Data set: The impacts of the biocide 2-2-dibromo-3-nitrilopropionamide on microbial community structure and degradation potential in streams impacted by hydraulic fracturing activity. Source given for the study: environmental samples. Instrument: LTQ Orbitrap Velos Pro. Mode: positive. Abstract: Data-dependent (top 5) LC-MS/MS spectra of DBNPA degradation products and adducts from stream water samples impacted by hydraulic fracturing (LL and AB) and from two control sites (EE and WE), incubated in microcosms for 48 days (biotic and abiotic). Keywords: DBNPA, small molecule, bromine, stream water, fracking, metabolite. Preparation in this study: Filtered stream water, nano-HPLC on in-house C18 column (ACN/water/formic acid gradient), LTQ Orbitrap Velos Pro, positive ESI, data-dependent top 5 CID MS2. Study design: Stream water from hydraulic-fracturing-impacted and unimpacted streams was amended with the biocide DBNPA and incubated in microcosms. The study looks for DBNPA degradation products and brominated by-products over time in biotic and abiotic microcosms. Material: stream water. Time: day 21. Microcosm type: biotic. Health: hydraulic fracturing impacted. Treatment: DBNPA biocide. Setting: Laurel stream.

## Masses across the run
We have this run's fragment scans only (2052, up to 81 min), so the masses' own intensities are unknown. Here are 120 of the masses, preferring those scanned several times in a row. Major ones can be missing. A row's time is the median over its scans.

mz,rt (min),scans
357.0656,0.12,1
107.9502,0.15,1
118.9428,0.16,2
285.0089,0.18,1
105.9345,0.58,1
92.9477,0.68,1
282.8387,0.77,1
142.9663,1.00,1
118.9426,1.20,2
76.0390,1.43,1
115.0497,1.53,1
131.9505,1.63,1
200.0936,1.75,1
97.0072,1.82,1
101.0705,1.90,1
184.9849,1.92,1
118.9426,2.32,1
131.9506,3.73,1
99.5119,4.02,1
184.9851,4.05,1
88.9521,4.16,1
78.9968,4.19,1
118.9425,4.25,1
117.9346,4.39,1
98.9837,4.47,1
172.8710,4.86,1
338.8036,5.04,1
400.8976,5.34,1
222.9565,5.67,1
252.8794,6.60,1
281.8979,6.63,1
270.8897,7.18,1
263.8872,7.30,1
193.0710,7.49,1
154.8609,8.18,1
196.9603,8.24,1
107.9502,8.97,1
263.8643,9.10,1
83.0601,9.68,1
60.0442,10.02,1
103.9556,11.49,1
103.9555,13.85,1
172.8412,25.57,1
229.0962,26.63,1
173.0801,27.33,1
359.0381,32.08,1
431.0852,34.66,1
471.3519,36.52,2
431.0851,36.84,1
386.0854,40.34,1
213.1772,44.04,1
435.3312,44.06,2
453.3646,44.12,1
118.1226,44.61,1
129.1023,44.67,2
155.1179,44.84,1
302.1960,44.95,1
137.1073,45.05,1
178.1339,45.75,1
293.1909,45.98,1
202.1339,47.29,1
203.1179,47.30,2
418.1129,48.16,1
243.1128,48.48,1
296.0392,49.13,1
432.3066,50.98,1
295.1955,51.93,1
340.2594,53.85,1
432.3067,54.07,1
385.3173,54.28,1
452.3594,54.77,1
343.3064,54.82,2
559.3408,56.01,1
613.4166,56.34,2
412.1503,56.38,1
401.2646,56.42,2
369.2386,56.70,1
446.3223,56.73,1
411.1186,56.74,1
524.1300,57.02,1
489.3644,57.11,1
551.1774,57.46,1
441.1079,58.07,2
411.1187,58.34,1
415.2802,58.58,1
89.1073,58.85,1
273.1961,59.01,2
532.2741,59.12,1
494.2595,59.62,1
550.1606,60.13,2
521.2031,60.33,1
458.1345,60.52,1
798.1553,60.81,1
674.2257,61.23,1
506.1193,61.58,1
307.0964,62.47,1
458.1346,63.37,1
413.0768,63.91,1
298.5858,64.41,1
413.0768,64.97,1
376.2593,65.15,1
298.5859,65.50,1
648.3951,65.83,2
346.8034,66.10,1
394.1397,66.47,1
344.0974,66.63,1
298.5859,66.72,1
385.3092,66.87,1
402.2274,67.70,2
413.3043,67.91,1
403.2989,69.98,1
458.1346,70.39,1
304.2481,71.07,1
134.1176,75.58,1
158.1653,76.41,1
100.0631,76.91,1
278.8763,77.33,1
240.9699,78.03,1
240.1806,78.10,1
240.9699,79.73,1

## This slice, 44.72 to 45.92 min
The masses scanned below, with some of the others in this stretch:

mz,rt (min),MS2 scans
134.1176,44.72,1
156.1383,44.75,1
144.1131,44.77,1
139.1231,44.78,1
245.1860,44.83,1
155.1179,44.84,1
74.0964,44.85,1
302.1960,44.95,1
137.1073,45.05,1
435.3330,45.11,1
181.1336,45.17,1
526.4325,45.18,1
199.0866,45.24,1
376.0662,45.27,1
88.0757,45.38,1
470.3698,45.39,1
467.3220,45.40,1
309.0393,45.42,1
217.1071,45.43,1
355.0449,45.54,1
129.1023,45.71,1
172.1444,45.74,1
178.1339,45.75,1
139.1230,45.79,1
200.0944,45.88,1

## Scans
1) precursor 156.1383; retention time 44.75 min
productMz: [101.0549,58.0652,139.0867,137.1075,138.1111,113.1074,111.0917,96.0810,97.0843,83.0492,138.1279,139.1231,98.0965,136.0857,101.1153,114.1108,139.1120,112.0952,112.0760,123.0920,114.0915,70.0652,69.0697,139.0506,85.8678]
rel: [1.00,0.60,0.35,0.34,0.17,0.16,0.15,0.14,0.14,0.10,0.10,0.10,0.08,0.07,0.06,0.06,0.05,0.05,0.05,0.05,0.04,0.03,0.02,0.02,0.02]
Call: The ion is C9H18NO+. Some main peaks are unassigned, so the spectrum may be mixed.

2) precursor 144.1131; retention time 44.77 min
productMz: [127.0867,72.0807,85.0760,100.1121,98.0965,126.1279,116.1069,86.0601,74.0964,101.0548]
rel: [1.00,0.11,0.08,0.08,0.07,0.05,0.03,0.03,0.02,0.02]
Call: Ion C6H14N3O+, likely [M+H]+ of C6H13N3O; structure open. (p = 0.80).
Peaks:
m/z 72.0807 C4H10N+ (loss of C2H4N2O)
m/z 85.0760 C4H9N2+ (loss of C2H5NO)
m/z 127.0867 C6H11N2O+ (loss of NH3)

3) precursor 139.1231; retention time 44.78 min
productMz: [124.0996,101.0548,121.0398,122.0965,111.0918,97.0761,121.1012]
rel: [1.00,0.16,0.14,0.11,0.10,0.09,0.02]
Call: Ion C8H15N2+, likely [M+H]+ of C8H14N2; structure open. (p = 0.97).
Peaks:
m/z 97.0761 C5H9N2+ (loss of C3H6)
m/z 111.0918 C6H11N2+ (loss of C2H4)
m/z 122.0965 C8H12N+ (loss of NH3)
Ranked candidates for C8H14N2 [M+H]+:
2,3,5,6-tetramethyl-1,2-dihydropyrazine, CC1=NC(C)=C(C)NC1C 13%
5-methyl-6-propan-2-yl-2,3-dihydropyrazine, CC1=NCCN=C1C(C)C 13%
5,6,7-trimethyl-2,3-dihydro-1H-1,4-diazepine, CC1=NCCNC(C)=C1C 3%
something else 71%

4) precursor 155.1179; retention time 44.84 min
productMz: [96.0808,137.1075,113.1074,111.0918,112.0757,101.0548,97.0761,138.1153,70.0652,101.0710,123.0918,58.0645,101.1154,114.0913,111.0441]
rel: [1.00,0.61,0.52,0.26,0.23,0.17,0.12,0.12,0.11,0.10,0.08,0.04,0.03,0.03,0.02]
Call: The ion is C8H15N2O+. (p = 0.99).
Peaks:
m/z 58.0645 C3H8N+ (loss of C5H7NO)
m/z 70.0652 C4H8N+ (loss of C4H7NO)
m/z 96.0808 C6H10N+ (loss of C2H5NO)
m/z 97.0761 C5H9N2+ (loss of C3H6O)
m/z 101.0710 C4H9N2O+ (loss of C4H6)
m/z 111.0918 C6H11N2+ (loss of C2H4O)
m/z 112.0757 C6H10NO+ (loss of C2H5N)
m/z 113.1074 C6H13N2+ (loss of C2H2O)
m/z 123.0918 C7H11N2+ (loss of CH4O)
m/z 137.1075 C8H13N2+ (loss of H2O)

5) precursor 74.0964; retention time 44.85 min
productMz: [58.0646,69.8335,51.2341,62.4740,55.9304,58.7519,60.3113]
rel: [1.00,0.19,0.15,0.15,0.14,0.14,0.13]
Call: The ion is C4H12N+. (p = 1.00).
Peaks:
m/z 58.0646 C3H8N+ (loss of CH4)
Ranked candidates:
Sec-Butylamine, CCC(C)N as [M+H]+ 15%
Diethylamine, CCNCC as [M+H]+ 13%
N-Butylamine, CCCCN as [M+H]+ 13%
Isobutylamine, CC(C)CN as [M+H]+ 10%
Tetramethylammonium, C[N+](C)(C)C as [M]+ 10%
something else 39%

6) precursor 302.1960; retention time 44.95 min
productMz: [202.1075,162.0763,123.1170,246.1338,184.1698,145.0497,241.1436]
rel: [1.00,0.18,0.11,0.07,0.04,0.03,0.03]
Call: Likely CC1(C)CC(O)CC(C)(C)N1CCOC(=O)CCC(=O)O (C15H27NO5, [M+H]+). (p = 0.72).
Peaks:
m/z 123.1170 C9H15+
m/z 162.0763 C6H12NO4+
m/z 202.1075 C9H16NO4+
m/z 246.1338 C11H20NO5+ (loss of C4H8)
Ranked candidates for C15H27NO5 [M+H]+:
CC1(C)CC(O)CC(C)(C)N1CCOC(=O)CCC(=O)O 72%
something else 28%

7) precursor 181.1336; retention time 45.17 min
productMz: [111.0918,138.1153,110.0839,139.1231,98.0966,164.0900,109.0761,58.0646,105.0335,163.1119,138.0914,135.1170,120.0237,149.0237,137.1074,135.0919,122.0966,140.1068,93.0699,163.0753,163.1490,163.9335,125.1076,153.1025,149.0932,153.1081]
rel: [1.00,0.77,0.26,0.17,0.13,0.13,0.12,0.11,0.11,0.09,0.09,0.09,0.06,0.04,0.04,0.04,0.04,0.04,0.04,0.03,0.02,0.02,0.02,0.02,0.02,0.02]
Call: Ion C10H17N2O+, likely [M+H]+ of C10H16N2O; structure open. (p = 0.85).
Peaks:
m/z 58.0646 C3H8N+
m/z 98.0966 C6H12N+ (loss of C4H5NO)
m/z 109.0761 C6H9N2+ (loss of C4H8O)
m/z 111.0918 C6H11N2+ (loss of C4H6O)
m/z 122.0966 C8H12N+ (loss of C2H5NO)
m/z 135.0919 C8H11N2+ (loss of C2H6O)
m/z 137.1074 C8H13N2+ (loss of C2H4O)
m/z 138.0914 C8H12NO+ (loss of C2H5N)
m/z 139.1231 C8H15N2+ (loss of C2H2O)
m/z 140.1068 C8H14NO+ (loss of C2H3N)

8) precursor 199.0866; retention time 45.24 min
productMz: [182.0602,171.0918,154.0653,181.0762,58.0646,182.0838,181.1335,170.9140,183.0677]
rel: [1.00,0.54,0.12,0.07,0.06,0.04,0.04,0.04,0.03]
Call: Ion C12H11N2O+, likely [M+H]+ of C12H10N2O; structure open. (p = 0.95).
Peaks:
m/z 154.0653 C11H8N+ (loss of CH3NO)
m/z 171.0918 C11H11N2+ (loss of CO)
m/z 181.0762 C12H9N2+ (loss of H2O)
m/z 182.0602 C12H8NO+ (loss of NH3)

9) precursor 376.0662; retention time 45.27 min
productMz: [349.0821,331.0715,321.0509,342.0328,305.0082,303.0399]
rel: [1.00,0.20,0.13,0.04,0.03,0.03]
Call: Likely metal adduct ion. (p = 0.52)

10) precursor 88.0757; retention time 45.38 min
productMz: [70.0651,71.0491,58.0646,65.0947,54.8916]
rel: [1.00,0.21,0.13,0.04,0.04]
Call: Ion C4H10NO+, likely [M+H]+ of C4H9NO; structure open. (p = 0.89).
Peaks:
m/z 58.0646 C3H8N+ (loss of CH2O)
m/z 70.0651 C4H8N+ (loss of H2O)
m/z 71.0491 C4H7O+ (loss of NH3)
Ranked candidates for C4H9NO [M+H]+:
2-methylazetidin-2-ol, CC1(O)CCN1 23%
1-aminocyclobutan-1-ol, NC1(O)CCC1 11%
2-(methylamino)prop-2-en-1-ol, C=C(CO)NC 10%
something else 56%

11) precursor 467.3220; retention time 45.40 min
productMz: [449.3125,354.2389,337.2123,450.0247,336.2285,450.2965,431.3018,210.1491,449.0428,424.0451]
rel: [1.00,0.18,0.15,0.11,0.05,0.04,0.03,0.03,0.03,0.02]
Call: The ion is C24H43N4O5+. (p = 0.99).
Peaks:
m/z 336.2285 C18H30N3O3+
m/z 337.2123 C18H29N2O4+
m/z 354.2389 C18H32N3O4+
m/z 449.3125 C24H41N4O4+ (loss of H2O)
m/z 450.2965 C24H40N3O5+ (loss of NH3)

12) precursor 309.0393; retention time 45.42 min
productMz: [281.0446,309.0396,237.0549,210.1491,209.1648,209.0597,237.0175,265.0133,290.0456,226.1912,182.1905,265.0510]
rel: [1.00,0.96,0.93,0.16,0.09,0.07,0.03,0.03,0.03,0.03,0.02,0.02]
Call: Precursor loses CO to 281.0446. Tentative formulas, best first: C9H15N2O6P2+, score 0.09.

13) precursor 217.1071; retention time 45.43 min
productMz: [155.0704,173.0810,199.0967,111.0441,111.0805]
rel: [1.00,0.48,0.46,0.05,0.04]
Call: Ion formula probably C10H17O5+. The call may need more than this one scan. (p = 0.80).
Peaks:
m/z 111.0441 C6H7O2+
m/z 155.0704 C8H11O3+ (loss of C2H6O2)
m/z 173.0810 C8H13O4+ (loss of C2H4O)
m/z 199.0967 C10H15O4+ (loss of H2O)
Ranked candidates:
bis(2-hydroxyethyl) hexanedioate, O=C(CCCCC(=O)OCCO)OCCO as [M+H-H2O]+ 10%
Lactone G (AA-DEG), O=C1CCCCC(=O)OCCOCCO1 as [M+H]+ 10%
6-[2-(2-hydroxyethoxy)ethoxy]-6-oxohexanoic acid, O=C(O)CCCCC(=O)OCCOCCO as [M+H-H2O]+ 7%
something else 73%

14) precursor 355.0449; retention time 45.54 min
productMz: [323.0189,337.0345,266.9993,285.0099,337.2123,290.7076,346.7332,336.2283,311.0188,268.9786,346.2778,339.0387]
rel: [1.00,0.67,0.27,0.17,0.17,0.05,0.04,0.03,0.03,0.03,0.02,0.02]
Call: Precursor loses H2O to 337.0345, CH4O to 323.0189. Tentative formulas, best first: C19H10ClF2N2O+, score 0.97. Top candidate: [M+H]+ of C19H9ClF2N2O.

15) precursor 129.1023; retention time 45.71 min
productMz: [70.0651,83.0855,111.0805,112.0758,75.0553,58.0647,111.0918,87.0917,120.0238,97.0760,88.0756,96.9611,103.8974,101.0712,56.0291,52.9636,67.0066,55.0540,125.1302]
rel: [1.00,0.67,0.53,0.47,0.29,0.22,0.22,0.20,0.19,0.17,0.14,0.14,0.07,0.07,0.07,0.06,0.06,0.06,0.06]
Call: Ion C6H13N2O+, likely [M+H]+ of C6H12N2O; structure open. (p = 0.93).
Peaks:
m/z 55.0540 C4H7+ (loss of C2H6N2O)
m/z 58.0647 C3H8N+ (loss of C3H5NO)
m/z 70.0651 C4H8N+ (loss of C2H5NO)
m/z 75.0553 C2H7N2O+ (loss of C4H6)
m/z 87.0917 C4H11N2+ (loss of C2H2O)
m/z 88.0756 C4H10NO+ (loss of C2H3N)
m/z 97.0760 C5H9N2+ (loss of CH4O)
m/z 101.0712 C4H9N2O+ (loss of C2H4)
m/z 111.0918 C6H11N2+ (loss of H2O)
m/z 112.0758 C6H10NO+ (loss of NH3)
Ranked candidates for C6H12N2O [M+H]+:
N-[(E)-butylideneamino]acetamide, CCCC=NNC(C)=O 6%
N-butanimidoylacetamide, CCCC(=N)NC(C)=O 5%
something else 89%

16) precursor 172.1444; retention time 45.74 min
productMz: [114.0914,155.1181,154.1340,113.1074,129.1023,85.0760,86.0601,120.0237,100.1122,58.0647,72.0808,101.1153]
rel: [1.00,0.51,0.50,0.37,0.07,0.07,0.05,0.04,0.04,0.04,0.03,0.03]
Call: Ion C8H18N3O+, likely [M+H]+ of C8H17N3O; structure open. (p = 0.89).
Peaks:
m/z 85.0760 C4H9N2+ (loss of C4H9NO)
m/z 86.0601 C4H8NO+ (loss of C4H10N2)
m/z 113.1074 C6H13N2+ (loss of C2H5NO)
m/z 114.0914 C6H12NO+ (loss of C2H6N2)
m/z 129.1023 C6H13N2O+ (loss of C2H5N)
m/z 154.1340 C8H16N3+ (loss of H2O)
m/z 155.1181 C8H15N2O+ (loss of NH3)

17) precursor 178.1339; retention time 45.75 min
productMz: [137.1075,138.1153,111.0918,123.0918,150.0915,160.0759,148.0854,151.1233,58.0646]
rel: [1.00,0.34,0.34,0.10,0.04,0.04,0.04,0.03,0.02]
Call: The ion is C10H16N3+. (p = 0.99).
Peaks:
m/z 111.0918 C6H11N2+ (loss of C4H5N)
m/z 123.0918 C7H11N2+ (loss of C3H5N)
m/z 137.1075 C8H13N2+ (loss of C2H3N)

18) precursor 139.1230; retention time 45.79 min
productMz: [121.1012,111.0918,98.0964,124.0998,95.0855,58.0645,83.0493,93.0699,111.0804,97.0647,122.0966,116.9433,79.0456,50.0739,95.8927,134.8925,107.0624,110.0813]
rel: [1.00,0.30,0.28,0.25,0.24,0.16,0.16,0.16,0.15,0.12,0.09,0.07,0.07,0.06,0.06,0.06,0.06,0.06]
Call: Ion formula probably C8H15N2+. Some main peaks are unassigned, so the spectrum may be mixed.

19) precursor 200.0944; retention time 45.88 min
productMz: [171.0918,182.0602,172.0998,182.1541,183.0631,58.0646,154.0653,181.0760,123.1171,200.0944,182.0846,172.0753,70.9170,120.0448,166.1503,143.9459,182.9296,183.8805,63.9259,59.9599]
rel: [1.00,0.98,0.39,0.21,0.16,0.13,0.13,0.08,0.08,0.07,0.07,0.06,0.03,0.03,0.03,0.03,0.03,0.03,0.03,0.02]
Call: Precursor loses CO to 172.0998.

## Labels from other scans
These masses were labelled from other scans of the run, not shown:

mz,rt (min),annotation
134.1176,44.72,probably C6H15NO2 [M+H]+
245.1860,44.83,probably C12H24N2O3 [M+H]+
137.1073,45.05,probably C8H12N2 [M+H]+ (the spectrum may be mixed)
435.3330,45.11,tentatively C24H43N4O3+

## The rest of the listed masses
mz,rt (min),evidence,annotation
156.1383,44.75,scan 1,probably C9H18NO+ (the spectrum may be mixed)
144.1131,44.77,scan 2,probably C6H13N3O [M+H]+
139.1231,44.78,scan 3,probably C8H14N2 [M+H]+
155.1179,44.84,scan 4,C8H15N2O+
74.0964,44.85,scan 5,C4H12N+
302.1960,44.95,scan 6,"likely CC1(C)CC(O)CC(C)(C)N1CCOC(=O)CCC(=O)O, C15H27NO5 [M+H]+, usually a lab contaminant"
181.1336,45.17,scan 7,probably C10H16N2O [M+H]+
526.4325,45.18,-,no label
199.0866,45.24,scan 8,probably C12H10N2O [M+H]+
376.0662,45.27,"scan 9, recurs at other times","probably a metal adduct ion (perhaps background, or a peak's tail)"
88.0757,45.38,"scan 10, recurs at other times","probably C4H9NO [M+H]+ (perhaps background, or a peak's tail)"
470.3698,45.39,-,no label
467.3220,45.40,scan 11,C24H43N4O5+
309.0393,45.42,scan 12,no label
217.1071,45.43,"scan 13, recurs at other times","tentatively C10H17O5+ (perhaps background, or a peak's tail)"
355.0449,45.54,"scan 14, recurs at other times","no label (perhaps background, or a peak's tail)"
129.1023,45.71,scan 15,probably C6H12N2O [M+H]+
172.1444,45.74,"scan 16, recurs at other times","probably C8H17N3O [M+H]+ (perhaps background, or a peak's tail)"
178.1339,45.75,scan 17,C10H16N3+
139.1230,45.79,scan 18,tentatively C8H15N2+ (the spectrum may be mixed)
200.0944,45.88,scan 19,no label